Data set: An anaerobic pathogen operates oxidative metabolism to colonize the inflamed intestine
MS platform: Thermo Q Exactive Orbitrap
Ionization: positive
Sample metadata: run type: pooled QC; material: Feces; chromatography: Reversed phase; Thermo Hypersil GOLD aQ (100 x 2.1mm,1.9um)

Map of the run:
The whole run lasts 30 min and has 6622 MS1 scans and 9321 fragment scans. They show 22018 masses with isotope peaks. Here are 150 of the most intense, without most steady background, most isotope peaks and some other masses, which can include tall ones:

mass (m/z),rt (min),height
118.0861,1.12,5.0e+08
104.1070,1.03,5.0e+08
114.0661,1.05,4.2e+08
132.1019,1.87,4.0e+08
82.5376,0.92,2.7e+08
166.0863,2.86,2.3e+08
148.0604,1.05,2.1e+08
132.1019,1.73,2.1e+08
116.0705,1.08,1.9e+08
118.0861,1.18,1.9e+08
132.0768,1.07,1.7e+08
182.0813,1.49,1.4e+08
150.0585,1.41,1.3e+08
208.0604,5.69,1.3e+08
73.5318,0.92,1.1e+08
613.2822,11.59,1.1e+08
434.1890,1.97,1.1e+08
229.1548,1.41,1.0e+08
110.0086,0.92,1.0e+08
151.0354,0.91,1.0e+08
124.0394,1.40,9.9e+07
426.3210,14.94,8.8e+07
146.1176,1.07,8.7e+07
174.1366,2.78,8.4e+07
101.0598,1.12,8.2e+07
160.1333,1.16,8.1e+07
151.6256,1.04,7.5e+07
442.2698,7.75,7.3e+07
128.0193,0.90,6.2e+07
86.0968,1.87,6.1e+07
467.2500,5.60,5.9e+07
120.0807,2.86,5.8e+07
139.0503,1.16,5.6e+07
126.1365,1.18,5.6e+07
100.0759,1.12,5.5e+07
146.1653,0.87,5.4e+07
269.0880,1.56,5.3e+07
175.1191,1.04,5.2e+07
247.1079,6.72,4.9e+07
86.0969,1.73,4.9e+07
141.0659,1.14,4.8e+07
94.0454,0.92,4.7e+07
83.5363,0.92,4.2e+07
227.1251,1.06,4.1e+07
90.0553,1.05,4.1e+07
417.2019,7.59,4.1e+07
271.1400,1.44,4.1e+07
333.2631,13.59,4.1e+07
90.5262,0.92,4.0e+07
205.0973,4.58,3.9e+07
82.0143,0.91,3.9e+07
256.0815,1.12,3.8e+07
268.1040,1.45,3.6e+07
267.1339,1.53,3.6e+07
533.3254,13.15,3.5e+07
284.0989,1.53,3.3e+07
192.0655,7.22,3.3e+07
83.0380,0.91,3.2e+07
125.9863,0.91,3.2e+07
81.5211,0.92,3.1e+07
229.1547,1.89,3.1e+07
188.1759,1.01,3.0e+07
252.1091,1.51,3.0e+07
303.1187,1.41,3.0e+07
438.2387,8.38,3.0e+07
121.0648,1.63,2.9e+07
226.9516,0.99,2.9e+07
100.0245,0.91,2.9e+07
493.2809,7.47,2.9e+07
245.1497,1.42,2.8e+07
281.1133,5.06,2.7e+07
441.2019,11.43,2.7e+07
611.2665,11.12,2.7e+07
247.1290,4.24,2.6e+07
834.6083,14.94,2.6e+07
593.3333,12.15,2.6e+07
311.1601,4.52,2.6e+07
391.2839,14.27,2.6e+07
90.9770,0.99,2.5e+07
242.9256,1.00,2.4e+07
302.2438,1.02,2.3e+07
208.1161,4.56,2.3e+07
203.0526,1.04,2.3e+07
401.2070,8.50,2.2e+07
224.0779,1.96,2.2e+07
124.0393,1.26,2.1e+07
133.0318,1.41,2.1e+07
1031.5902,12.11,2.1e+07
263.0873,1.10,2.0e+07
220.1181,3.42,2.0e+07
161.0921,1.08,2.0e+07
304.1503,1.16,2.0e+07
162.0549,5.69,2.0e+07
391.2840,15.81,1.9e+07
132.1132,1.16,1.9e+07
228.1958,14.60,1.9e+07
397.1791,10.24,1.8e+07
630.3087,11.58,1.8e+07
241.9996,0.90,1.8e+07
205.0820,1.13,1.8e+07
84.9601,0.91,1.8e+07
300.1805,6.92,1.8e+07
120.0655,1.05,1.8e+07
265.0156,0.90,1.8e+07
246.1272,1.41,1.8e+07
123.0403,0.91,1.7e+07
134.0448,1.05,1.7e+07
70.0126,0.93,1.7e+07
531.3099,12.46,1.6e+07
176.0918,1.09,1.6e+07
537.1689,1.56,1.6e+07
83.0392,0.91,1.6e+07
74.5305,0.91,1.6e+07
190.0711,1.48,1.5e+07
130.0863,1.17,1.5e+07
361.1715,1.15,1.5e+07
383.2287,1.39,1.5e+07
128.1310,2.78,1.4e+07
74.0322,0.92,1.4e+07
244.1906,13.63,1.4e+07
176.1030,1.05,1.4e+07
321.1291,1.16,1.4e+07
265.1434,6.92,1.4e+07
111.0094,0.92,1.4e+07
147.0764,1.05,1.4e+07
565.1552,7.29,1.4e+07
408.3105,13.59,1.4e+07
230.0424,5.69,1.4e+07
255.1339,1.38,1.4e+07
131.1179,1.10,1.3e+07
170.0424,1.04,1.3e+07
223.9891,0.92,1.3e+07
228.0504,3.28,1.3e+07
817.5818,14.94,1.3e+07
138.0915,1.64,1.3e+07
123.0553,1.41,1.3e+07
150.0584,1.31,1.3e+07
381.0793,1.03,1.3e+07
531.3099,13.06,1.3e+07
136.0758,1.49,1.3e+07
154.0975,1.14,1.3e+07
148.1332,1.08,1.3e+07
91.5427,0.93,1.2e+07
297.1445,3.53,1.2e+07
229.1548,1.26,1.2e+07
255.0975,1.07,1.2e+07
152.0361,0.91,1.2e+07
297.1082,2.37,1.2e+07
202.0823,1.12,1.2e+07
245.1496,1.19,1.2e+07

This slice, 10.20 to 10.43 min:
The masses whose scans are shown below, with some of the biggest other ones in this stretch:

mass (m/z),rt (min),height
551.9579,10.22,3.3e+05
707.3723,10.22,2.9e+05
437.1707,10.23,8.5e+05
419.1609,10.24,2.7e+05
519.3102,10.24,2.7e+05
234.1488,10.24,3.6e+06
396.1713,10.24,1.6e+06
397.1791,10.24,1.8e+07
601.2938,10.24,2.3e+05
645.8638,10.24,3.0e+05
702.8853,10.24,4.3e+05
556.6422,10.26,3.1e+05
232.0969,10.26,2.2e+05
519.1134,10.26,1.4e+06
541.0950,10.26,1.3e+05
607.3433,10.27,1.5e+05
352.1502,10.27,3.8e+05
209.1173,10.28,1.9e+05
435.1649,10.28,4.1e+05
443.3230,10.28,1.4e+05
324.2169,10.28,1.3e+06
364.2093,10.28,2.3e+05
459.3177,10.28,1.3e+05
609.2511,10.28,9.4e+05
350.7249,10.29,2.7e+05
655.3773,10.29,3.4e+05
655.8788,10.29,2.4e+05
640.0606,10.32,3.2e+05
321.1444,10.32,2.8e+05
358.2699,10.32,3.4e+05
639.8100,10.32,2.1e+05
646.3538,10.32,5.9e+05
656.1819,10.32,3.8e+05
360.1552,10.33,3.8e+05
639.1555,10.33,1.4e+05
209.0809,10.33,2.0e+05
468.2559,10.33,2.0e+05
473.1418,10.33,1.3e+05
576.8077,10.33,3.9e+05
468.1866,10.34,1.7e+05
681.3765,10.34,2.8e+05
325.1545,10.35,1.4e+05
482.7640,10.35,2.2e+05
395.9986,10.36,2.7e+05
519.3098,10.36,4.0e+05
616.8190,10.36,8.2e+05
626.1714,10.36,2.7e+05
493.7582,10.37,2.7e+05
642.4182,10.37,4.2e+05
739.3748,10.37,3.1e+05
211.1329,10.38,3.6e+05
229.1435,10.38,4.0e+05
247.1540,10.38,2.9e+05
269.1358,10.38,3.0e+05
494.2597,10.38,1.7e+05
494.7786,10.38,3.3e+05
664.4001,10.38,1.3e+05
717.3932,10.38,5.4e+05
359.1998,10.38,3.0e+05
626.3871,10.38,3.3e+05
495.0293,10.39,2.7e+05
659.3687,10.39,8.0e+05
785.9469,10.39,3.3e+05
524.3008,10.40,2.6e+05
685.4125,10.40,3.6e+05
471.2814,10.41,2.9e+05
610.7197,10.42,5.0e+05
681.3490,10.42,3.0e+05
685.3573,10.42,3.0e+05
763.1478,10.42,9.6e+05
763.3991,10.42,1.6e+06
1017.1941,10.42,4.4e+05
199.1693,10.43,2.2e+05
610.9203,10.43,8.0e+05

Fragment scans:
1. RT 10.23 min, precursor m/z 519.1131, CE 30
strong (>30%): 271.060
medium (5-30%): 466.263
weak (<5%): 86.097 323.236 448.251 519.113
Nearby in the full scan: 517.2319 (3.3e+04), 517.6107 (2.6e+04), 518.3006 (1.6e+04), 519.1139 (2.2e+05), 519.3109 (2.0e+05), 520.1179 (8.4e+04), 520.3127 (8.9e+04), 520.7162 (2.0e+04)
Best ion formula, uncertain: C24H23O13+. (p = 0.73).
Peaks:
519.113 C24H23O13+ (precursor)
271.060 C15H11O5+
Candidates, with the chance of each:
Pelargonidin 3-O-(6-O-malonyl-glucoside), O=C(O)CC(=O)OCC1OC(Oc2cc3c(O)cc(O)cc3[o+]c2-c2ccc(O)cc2)C(O)C(O)C1O as [M]+ 0.19
O=C(O)CC(=O)OCC1OC(Oc2cc(O)c3c(=O)cc(-c4ccc(O)cc4)oc3c2)C(O)C(O)C1O as [M+H]+ 0.04
something else 0.77

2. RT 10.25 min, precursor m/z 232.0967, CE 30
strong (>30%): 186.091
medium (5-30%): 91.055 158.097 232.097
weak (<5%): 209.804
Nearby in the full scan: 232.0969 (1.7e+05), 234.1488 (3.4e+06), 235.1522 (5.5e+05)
Likely formula C13H13NO3 ([M+H]+, ion C13H14NO3+). (p = 0.87).
Peaks:
232.097 C13H14NO3+ (precursor)
186.091 C12H12NO+
158.097 C11H12N+
91.055 C7H7+

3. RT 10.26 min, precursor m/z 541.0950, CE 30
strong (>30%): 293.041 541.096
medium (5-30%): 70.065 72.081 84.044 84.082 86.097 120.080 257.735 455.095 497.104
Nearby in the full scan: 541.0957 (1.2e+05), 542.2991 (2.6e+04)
Losses from the precursor: CO2 to 497.104, C3H2O3 to 455.095. Low-mass fragments fit 120.080 C8H10N+, 86.097 C5H12N+, 84.044 C4H6NO+, 72.081 C4H10N+, 70.065 C4H8N+. Commonly read as 86.097 (leucine or isoleucine immonium), 70.065 (proline immonium), though other structures fit.

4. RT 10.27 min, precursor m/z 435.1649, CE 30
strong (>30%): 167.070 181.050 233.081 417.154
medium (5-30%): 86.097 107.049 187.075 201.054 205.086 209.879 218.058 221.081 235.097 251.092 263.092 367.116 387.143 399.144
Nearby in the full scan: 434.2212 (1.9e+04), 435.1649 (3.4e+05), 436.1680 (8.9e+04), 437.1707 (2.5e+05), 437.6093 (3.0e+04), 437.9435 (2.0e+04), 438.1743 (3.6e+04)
Likely formula C22H26O9 ([M+H]+, ion C22H27O9+). (p = 0.98). Likely class: Furanoid lignans.
Peaks:
417.154 C22H25O8+
399.144 C22H23O7+
263.092 C14H15O5+
251.092 C13H15O5+
235.097 C13H15O4+
233.081 C13H13O4+
221.081 C12H13O4+
205.086 C12H13O3+
201.054 C12H9O3+
187.075 C12H11O2+
181.050 C9H9O4+
167.070 C9H11O3+
107.049 C7H7O+
Candidates for C22H26O9 [M+H]+, with the chance of each:
Ciwujiatone, COc1cc(C(=O)C2COC(c3cc(OC)c(O)c(OC)c3)C2CO)cc(OC)c1O 0.45
COc1cc(C2OCC3C2COC3(O)c2cc(OC)c(O)c(OC)c2)cc(OC)c1O (in silico) 0.03
something else 0.52

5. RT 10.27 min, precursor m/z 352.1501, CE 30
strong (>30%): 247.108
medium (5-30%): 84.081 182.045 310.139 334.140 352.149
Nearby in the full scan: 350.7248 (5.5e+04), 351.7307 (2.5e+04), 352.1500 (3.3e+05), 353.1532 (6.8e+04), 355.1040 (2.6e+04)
Likely formula C16H21N3O6 ([M+H]+, ion C16H22N3O6+). (p = 0.92). Likely class: Carboxylic acids and derivatives.
Peaks:
352.149 C16H22N3O6+ (precursor)
334.140 C16H20N3O5+
310.139 C14H20N3O5+
247.108 C13H15N2O3+
182.045 C8H8NO4+
84.081 C5H10N+

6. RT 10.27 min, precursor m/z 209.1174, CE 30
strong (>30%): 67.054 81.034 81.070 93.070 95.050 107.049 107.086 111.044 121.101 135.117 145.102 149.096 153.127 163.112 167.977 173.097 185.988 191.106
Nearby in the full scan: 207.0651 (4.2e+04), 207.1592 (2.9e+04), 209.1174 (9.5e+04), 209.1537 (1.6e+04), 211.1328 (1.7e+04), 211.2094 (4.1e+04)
The ion is C12H17O3+. (p = 1.00).
Peaks:
191.106 C12H15O2+
173.097 C12H13O+
163.112 C11H15O+
153.127 C10H17O+
149.096 C10H13O+
145.102 C11H13+
135.117 C10H15+
121.101 C9H13+
111.044 C6H7O2+
107.086 C8H11+
107.049 C7H7O+
95.050 C6H7O+
93.070 C7H9+
81.070 C6H9+
81.034 C5H5O+
67.054 C5H7+

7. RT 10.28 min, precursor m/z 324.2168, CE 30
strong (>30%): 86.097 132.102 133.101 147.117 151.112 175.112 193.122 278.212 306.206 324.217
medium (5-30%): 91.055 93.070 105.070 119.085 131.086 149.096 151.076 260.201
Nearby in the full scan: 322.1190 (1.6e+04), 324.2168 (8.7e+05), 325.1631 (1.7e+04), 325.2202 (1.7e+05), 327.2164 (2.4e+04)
[M+H]+ of C18H29NO4. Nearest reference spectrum JA-L-Ile, CCC=CCC1C(=O)CCC1CC(=O)NC(C(=O)O)C(C)CC; the fit is partial, so an isomer is as likely. Belongs to Organic acids and derivatives / Carboxylic acids and derivatives.
Peaks:
324.217 C18H30NO4+ (precursor)
306.206 C18H28NO3+
278.212 C17H28NO2+
260.201 C17H26NO+
193.122 C12H17O2+
175.112 C12H15O+
151.112 C10H15O+
149.096 C10H13O+
147.117 C11H15+
133.101 C10H13+
132.102 C6H14NO2+
131.086 C10H11+
119.085 C9H11+
105.070 C8H9+
93.070 C7H9+
91.055 C7H7+
86.097 C5H12N+

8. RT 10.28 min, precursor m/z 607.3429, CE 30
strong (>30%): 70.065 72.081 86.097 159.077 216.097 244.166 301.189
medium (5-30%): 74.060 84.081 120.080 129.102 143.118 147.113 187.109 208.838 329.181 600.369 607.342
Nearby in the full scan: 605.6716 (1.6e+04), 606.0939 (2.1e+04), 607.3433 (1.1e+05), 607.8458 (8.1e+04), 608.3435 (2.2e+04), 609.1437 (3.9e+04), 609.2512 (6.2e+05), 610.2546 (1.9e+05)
Low-mass fragments fit 159.077 C6H11N2O3+, 147.113 C6H15N2O2+, 143.118 C7H15N2O+, 129.102 C6H13N2O+, 120.080 C8H10N+, 86.097 C5H12N+, 84.081 C5H10N+, 74.060 C3H8NO+, 72.081 C4H10N+, 70.065 C4H8N+. Commonly read as 120.080 (phenylalanine immonium), 86.097 (leucine or isoleucine immonium), 84.081 (lysine or pipecolate immonium), though other structures fit. Formula candidates: C27H48N6NaO8+, score 0.13.

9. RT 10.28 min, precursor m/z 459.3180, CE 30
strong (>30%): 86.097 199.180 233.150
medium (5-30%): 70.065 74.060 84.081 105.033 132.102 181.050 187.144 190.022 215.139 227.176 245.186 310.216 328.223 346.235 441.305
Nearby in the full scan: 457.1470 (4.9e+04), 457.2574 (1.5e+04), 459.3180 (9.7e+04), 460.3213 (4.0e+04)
Likely formula C22H42N4O6 ([M+H]+, ion C22H43N4O6+). (p = 0.97). Likely class: Polypeptides.
Peaks:
346.235 C16H32N3O5+
328.223 C16H30N3O4+
245.186 C12H25N2O3+
233.150 C10H21N2O4+
227.176 C12H23N2O2+
215.139 C10H19N2O3+
199.180 C11H23N2O+
187.144 C9H19N2O2+
181.050 C9H9O4+
132.102 C6H14NO2+
105.033 C7H5O+
86.097 C5H12N+
84.081 C5H10N+
74.060 C3H8NO+
70.065 C4H8N+

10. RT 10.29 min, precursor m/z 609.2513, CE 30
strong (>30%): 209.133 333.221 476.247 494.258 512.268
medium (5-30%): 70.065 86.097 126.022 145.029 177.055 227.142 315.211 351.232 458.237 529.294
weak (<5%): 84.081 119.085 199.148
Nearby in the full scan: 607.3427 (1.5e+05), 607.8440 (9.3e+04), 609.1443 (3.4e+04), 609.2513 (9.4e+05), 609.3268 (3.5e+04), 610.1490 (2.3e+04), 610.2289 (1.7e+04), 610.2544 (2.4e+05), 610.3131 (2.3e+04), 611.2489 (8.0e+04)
Best ion formula, uncertain: C26H45N2O10S2+. (p = 0.76). Likely class: Steroids and steroid derivatives.
Peaks:
529.294 C26H45N2O7S+
512.268 C26H42NO7S+
227.142 C16H19O+
177.055 C10H9O3+
145.029 C9H5O2+
126.022 C2H8NO3S+
86.097 C5H12N+
70.065 C4H8N+
Candidates for C26H41NO10S2 [M+NH4]+, with the chance of each:
CC(CCC(=O)NCCS(=O)(=O)O)C1CCC2C3C(=O)CC4CC(=O)CCC4(C)C3CC(OS(=O)(=O)O)C12C (in silico) 0.11
CC(CCC(=O)NCCS(=O)(=O)O)C1CCC2C3C(OS(=O)(=O)O)CC4=CC(=O)CCC4(C)C3CC(O)C12C (in silico) 0.04
something else 0.85

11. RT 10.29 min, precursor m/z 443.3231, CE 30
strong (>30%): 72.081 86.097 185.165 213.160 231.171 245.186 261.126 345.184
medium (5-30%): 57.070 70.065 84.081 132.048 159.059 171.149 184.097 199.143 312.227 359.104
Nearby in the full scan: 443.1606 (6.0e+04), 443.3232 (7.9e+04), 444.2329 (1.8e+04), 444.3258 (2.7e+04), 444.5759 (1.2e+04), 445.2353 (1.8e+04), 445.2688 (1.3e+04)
Likely formula C22H42N4O5 ([M+H]+, ion C22H43N4O5+). (p = 0.86).
Peaks:
312.227 C16H30N3O3+
245.186 C12H25N2O3+
231.171 C11H23N2O3+
213.160 C11H21N2O2+
185.165 C10H21N2O+
184.097 C9H14NO3+
171.149 C9H19N2O+
86.097 C5H12N+
84.081 C5H10N+
72.081 C4H10N+
70.065 C4H8N+
57.070 C4H9+

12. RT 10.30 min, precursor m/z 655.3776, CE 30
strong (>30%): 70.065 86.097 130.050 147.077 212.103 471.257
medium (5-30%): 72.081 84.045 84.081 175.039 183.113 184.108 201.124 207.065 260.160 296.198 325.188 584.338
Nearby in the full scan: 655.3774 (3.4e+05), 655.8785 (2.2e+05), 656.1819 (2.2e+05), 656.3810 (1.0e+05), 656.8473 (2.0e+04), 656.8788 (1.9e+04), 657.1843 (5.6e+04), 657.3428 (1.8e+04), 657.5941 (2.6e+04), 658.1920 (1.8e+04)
Likely formula C29H50N8O9 ([M+H]+, ion C29H51N8O9+). (p = 0.96). Likely class: Polypeptides.
Peaks:
471.257 C20H35N6O7+
296.198 C15H26N3O3+
260.160 C11H22N3O4+
212.103 C9H14N3O3+
207.065 C11H11O4+
201.124 C9H17N2O3+
184.108 C8H14N3O2+
183.113 C9H15N2O2+
175.039 C10H7O3+
147.077 C5H11N2O3+
130.050 C5H8NO3+
86.097 C5H12N+
84.081 C5H10N+
84.045 C4H6NO+
72.081 C4H10N+
70.065 C4H8N+

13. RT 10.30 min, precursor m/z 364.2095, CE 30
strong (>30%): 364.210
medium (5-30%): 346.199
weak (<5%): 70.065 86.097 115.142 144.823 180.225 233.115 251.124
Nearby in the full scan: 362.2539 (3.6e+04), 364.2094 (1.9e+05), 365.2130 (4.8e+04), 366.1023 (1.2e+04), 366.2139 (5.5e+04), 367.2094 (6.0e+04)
Likely formula C18H31NO5 ([M+Na]+, ion C18H31NNaO5+). (p = 0.78).
Peaks:
364.210 C18H31NNaO5+ (precursor)
346.199 C18H29NNaO4+
233.115 C12H18NaO3+
86.097 C5H12N+
70.065 C4H8N+

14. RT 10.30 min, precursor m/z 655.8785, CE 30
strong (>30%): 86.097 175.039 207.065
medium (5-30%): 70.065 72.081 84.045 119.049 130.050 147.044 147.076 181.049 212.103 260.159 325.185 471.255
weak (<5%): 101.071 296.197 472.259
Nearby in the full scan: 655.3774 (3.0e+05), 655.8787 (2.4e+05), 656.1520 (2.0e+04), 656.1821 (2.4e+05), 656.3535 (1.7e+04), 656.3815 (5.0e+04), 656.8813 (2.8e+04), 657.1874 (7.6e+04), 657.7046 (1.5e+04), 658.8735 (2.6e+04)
Low-mass fragments fit 147.076 C5H11N2O3+, 130.050 C5H8NO3+, 86.097 C5H12N+, 84.045 C4H6NO+, 72.081 C4H10N+, 70.065 C4H8N+. Commonly read as 86.097 (leucine or isoleucine immonium), though other structures fit. The spectrum may be mixed.

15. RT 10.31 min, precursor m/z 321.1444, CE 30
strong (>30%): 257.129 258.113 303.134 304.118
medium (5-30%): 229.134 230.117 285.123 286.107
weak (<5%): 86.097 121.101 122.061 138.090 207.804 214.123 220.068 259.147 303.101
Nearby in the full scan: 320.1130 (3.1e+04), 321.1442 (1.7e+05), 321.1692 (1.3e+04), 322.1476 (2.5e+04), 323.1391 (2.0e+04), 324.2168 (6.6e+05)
The ion is C16H21N2O5+. (p = 1.00).
Peaks:
304.118 C16H18NO5+
303.134 C16H19N2O4+
286.107 C16H16NO4+
285.123 C16H17N2O3+
258.113 C15H16NO3+
257.129 C15H17N2O2+
230.117 C14H16NO2+
229.134 C14H17N2O+

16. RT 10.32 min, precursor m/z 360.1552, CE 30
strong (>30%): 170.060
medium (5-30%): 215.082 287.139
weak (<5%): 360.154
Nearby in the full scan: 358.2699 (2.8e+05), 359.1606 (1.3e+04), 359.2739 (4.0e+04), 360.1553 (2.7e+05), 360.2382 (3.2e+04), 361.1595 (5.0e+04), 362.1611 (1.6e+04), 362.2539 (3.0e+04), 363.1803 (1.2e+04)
Best ion formula, uncertain: C18H22N3O5+. A better scan would help confirm this. (p = 0.82).
Peaks:
360.154 C18H22N3O5+ (precursor)
287.139 C16H19N2O3+
215.082 C12H11N2O2+
170.060 C11H8NO+

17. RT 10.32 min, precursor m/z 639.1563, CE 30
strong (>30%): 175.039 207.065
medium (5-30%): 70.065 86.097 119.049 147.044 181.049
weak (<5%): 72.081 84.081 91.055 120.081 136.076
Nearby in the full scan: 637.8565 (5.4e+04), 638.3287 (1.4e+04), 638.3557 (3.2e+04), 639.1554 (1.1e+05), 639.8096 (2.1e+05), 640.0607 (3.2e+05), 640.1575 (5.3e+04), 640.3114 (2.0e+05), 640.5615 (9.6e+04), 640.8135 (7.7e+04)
Low-mass fragments fit 86.097 C5H12N+, 70.065 C4H8N+.

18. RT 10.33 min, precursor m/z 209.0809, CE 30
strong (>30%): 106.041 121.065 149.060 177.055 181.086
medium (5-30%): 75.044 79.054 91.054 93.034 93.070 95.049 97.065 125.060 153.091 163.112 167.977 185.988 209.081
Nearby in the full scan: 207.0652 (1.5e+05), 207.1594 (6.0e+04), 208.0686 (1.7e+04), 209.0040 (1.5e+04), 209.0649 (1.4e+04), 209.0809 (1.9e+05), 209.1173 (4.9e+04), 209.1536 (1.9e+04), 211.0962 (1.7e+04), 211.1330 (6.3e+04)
The ion is C11H13O4+. (p = 1.00).
Peaks:
209.081 C11H13O4+ (precursor)
181.086 C10H13O3+
177.055 C10H9O3+
153.091 C9H13O2+
149.060 C9H9O2+
125.060 C7H9O2+
121.065 C8H9O+
106.041 C7H6O+•
97.065 C6H9O+
95.049 C6H7O+
93.070 C7H9+
93.034 C6H5O+
91.054 C7H7+
79.054 C6H7+
75.044 C3H7O2+

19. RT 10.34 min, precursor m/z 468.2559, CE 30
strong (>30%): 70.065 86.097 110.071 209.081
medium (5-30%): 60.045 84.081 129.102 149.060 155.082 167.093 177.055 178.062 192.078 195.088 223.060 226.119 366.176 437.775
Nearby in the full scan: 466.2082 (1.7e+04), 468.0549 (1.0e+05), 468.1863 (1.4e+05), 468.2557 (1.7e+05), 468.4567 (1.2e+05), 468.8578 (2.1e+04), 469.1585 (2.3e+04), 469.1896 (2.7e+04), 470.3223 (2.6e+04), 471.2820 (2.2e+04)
Low-mass fragments fit 167.093 C7H11N4O+, 155.082 C7H11N2O2+, 129.102 C6H13N2O+, 110.071 C5H8N3+, 86.097 C5H12N+, 84.081 C5H10N+, 70.065 C4H8N+, 60.045 C2H6NO+. Commonly read as 110.071 (histidine immonium), 86.097 (leucine or isoleucine immonium), 70.065 (proline immonium), though other structures fit. The spectrum may be mixed.

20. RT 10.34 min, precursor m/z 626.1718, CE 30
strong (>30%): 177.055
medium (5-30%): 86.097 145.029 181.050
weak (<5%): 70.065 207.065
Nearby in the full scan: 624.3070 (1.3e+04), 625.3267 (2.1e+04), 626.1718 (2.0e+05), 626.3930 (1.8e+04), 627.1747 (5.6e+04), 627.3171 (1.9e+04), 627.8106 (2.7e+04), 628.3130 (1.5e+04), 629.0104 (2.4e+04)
The ion is C27H32NO16+. (p = 0.99).
Peaks:
181.050 C9H9O4+
177.055 C10H9O3+
145.029 C9H5O2+

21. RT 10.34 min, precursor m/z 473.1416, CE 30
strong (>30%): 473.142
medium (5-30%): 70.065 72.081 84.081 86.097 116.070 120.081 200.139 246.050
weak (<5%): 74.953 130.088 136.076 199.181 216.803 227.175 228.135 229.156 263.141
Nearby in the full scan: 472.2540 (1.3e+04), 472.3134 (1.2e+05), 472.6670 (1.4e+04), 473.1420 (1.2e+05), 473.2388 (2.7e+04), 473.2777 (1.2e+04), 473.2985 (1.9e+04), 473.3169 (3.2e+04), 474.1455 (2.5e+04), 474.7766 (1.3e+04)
Low-mass fragments fit 136.076 C8H10NO+, 120.081 C8H10N+, 116.070 C5H10NO2+, 86.097 C5H12N+, 84.081 C5H10N+, 72.081 C4H10N+, 70.065 C4H8N+. Commonly read as 120.081 (phenylalanine immonium), 86.097 (leucine or isoleucine immonium), 84.081 (lysine or pipecolate immonium), though other structures fit.

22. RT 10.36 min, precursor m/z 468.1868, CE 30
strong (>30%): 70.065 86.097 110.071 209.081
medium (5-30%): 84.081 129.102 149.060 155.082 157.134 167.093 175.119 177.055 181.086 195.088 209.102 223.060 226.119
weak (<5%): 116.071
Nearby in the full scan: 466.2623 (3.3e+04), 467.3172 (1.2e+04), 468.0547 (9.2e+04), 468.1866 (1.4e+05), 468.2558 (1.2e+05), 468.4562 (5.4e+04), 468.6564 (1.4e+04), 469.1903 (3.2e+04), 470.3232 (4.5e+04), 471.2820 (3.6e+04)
Low-mass fragments fit 167.093 C7H11N4O+, 157.134 C8H17N2O+, 155.082 C7H11N2O2+, 129.102 C6H13N2O+, 110.071 C5H8N3+, 86.097 C5H12N+, 84.081 C5H10N+, 70.065 C4H8N+. Commonly read as 110.071 (histidine immonium), 86.097 (leucine or isoleucine immonium), 70.065 (proline immonium), though other structures fit. The spectrum may be mixed.

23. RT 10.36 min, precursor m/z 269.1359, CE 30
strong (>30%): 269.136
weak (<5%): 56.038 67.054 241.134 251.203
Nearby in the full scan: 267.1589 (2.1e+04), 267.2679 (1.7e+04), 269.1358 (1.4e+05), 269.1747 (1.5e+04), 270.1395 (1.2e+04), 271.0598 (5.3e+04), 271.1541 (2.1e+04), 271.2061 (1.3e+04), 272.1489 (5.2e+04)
The ion is C12H22NaO5+. Another ion of the same compound would help confirm this.

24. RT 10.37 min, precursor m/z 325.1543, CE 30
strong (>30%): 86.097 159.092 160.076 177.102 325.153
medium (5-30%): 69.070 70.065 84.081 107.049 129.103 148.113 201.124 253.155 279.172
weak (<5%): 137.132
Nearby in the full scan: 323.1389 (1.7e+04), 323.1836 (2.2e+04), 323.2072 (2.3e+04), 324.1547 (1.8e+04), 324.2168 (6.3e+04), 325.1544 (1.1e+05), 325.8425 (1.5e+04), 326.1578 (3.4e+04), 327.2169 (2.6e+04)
Formula candidates: C19H21N2O3+, score 0.85. The first would be C19H20N2O3 as [M+H]+. Under C19H21N2O3+: assigned ions: 177.102 C10H13N2O+, 160.076 C10H10NO+, 159.092 C10H11N2+, 148.113 C10H14N+, 129.103 C6H13N2O+, 107.049 C7H7O+, 86.097 C5H12N+, 84.081 C5H10N+, 70.065 C4H8N+, 69.070 C5H9+.

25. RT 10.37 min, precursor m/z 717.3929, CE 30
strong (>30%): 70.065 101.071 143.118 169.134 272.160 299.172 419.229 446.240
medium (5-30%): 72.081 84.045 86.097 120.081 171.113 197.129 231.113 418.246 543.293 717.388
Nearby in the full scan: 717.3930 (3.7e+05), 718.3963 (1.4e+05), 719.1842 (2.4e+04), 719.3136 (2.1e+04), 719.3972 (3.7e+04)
Likely formula C34H52N8O9 ([M+H]+, ion C34H53N8O9+). (p = 0.72).
Peaks:
717.388 C34H53N8O9+ (precursor)
543.293 C27H39N6O6+
418.246 C21H32N5O4+
299.172 C13H23N4O4+
272.160 C12H22N3O4+
231.113 C13H15N2O2+
197.129 C10H17N2O2+
171.113 C8H15N2O2+
169.134 C9H17N2O+
143.118 C7H15N2O+
120.081 C8H10N+
101.071 C4H9N2O+
86.097 C5H12N+
84.045 C4H6NO+
72.081 C4H10N+
70.065 C4H8N+

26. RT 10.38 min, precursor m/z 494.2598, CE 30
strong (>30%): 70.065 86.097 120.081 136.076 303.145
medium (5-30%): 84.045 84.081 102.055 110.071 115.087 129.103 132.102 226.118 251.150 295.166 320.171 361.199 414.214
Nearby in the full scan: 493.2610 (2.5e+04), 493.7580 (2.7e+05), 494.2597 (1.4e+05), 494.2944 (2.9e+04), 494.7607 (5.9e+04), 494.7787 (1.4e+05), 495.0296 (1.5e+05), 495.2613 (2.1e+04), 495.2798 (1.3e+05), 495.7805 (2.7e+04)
Low-mass fragments fit 136.076 C8H10NO+, 132.102 C6H14NO2+, 129.103 C6H13N2O+, 120.081 C8H10N+, 115.087 C5H11N2O+, 110.071 C5H8N3+, 102.055 C4H8NO2+, 86.097 C5H12N+, 84.081 C5H10N+, 84.045 C4H6NO+, 70.065 C4H8N+. Commonly read as 136.076 (tyrosine immonium), 120.081 (phenylalanine immonium), 110.071 (histidine immonium), though other structures fit. The spectrum may be mixed.

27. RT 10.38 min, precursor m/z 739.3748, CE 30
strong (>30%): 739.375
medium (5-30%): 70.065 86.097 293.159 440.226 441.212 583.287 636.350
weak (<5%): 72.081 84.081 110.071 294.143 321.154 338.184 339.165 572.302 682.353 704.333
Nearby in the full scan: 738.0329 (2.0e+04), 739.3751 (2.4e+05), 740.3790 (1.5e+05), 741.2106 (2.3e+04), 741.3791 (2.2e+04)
Elutes with scan 25, and the two masses fit one molecule, C34H52N8O9, as [M+H]+ there and [M+Na]+ here. The ion is then C34H52N8NaO9+.
Peaks:
739.375 C34H52N8NaO9+ (precursor)
682.353 C32H49N7NaO8+
572.302 C22H43N7NaO9+
338.184 C18H25N3NaO2+
110.071 C5H8N3+
86.097 C5H12N+
84.081 C5H10N+
72.081 C4H10N+
70.065 C4H8N+

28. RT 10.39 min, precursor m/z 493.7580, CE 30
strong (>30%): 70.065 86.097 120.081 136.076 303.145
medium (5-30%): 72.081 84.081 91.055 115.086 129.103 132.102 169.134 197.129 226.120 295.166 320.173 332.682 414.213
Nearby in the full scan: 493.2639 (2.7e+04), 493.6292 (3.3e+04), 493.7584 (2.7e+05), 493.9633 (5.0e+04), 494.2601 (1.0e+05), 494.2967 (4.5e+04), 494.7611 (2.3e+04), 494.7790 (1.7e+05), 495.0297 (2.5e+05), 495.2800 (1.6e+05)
Low-mass fragments fit 169.134 C9H17N2O+, 136.076 C8H10NO+, 132.102 C6H14NO2+, 129.103 C6H13N2O+, 120.081 C8H10N+, 115.086 C5H11N2O+, 86.097 C5H12N+, 84.081 C5H10N+, 72.081 C4H10N+, 70.065 C4H8N+. Commonly read as 136.076 (tyrosine immonium), 120.081 (phenylalanine immonium), 86.097 (leucine or isoleucine immonium), though other structures fit.

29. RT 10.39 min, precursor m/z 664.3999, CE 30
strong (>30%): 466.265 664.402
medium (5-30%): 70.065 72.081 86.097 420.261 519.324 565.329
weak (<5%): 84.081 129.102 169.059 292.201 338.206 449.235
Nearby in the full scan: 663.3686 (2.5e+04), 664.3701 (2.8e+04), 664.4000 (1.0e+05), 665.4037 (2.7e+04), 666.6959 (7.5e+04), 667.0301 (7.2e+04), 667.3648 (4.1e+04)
Likely formula C30H55N7O8 ([M+Na]+, ion C30H55N7NaO8+). (p = 0.90). Likely class: Carboxylic acids and derivatives. Another ion of the same compound would help confirm this.
Peaks:
664.402 C30H55N7NaO8+ (precursor)
466.265 C20H37N5NaO6+
449.235 C17H33N6O8+
169.059 C5H10N2NaO3+
129.102 C6H13N2O+
86.097 C5H12N+
84.081 C5H10N+
72.081 C4H10N+
70.065 C4H8N+

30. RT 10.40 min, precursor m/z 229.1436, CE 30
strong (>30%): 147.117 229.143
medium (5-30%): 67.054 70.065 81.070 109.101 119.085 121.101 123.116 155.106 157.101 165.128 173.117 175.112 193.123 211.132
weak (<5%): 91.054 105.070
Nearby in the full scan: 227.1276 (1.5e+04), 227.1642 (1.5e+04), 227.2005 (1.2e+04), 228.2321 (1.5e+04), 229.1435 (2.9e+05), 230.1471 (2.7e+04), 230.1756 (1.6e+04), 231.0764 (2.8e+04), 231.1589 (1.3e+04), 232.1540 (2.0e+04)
Losses from the precursor: H2O to 211.132, 2 H2O to 193.123, 3 H2O to 175.112, CH2O2 + H2O to 165.128. Low-mass fragments fit 173.117 C9H17O3+, 165.128 C11H17O+, 155.106 C9H15O2+, 121.101 C9H13+, 109.101 C8H13+, 81.070 C6H9+, 70.065 C4H8N+, 67.054 C5H7+. Commonly read as 70.065 (proline immonium), though other structures fit.

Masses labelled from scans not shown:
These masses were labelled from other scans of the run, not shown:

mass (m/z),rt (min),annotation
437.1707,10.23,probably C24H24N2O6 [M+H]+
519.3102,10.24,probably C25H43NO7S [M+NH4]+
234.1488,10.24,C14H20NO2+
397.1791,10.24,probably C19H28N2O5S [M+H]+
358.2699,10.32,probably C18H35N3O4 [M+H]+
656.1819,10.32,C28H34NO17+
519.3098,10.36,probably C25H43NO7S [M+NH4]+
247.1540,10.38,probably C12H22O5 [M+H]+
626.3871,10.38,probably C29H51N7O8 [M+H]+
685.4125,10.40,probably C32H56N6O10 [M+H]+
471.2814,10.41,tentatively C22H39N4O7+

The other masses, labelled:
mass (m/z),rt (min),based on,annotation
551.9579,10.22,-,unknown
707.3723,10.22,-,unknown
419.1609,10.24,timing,probably [M+Na]+ of the molecule that gives 397.1791 (C19H28N2O5S)
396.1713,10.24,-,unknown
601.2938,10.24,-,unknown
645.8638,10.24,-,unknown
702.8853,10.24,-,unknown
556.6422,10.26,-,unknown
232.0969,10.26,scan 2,probably C13H13NO3 [M+H]+
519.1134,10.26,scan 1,tentatively C24H23O13+
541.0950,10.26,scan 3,unknown
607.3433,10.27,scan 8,unknown
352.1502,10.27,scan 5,probably C16H21N3O6 [M+H]+
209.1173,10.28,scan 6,C12H17O3+
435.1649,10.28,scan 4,probably C22H26O9 [M+H]+
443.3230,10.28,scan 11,probably C22H42N4O5 [M+H]+
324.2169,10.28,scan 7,"tentatively JA-L-Ile or an isomer, C18H29NO4 [M+H]+"
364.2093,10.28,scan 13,probably C18H31NO5 [M+Na]+
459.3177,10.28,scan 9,probably C22H42N4O6 [M+H]+
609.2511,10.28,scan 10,tentatively C26H45N2O10S2+
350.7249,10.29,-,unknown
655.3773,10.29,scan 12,probably C29H50N8O9 [M+H]+
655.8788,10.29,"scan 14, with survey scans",probably an isotope peak of 655.3773
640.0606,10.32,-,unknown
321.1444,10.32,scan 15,C16H21N2O5+
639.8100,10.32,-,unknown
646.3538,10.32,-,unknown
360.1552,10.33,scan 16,tentatively C18H22N3O5+
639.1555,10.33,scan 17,unknown
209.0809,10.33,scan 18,C11H13O4+
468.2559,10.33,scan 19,unknown
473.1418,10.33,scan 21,unknown
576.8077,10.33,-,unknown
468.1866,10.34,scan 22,unknown
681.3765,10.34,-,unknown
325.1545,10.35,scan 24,unknown
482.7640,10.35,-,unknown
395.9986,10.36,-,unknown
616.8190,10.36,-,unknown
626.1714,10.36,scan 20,C27H32NO16+
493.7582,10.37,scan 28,unknown
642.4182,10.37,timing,probably [M+H]+ of the molecule that gives 664.4001 (C30H55N7O8)
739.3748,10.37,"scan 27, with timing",probably [M+Na]+ of the molecule that gives 717.3932 (C34H52N8O9)
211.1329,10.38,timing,probably [M+H-2H2O]+ of the molecule that gives 247.1540 (C12H22O5)
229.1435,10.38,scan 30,unknown
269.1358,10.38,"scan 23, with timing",probably [M+Na]+ of the molecule that gives 247.1540 (C12H22O5)
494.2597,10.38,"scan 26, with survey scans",probably an isotope peak of 493.7582
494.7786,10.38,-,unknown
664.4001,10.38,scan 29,probably C30H55N7O8 [M+Na]+
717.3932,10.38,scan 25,probably C34H52N8O9 [M+H]+
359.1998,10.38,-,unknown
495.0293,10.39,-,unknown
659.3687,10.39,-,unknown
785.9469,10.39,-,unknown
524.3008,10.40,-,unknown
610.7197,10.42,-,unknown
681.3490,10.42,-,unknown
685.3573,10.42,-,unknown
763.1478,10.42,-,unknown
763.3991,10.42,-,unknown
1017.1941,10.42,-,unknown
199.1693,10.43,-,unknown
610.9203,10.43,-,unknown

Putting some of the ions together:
- At 10.24 min, 2 masses probably come from one molecule, C19H28N2O5S: 397.1791 [M+H]+ and 419.1609 [M+Na]+.
- At 10.38 min, 2 masses probably come from one molecule, C34H52N8O9: 717.3932 [M+H]+ and 739.3748 [M+Na]+.
- At 10.38 min, 2 masses probably come from one molecule, C30H55N7O8: 664.4001 [M+Na]+ and 642.4182 [M+H]+.
- At 10.38 min, 3 masses probably come from one molecule, C12H22O5: 247.1540 [M+H]+, 269.1358 [M+Na]+ and 211.1329 [M+H-2H2O]+.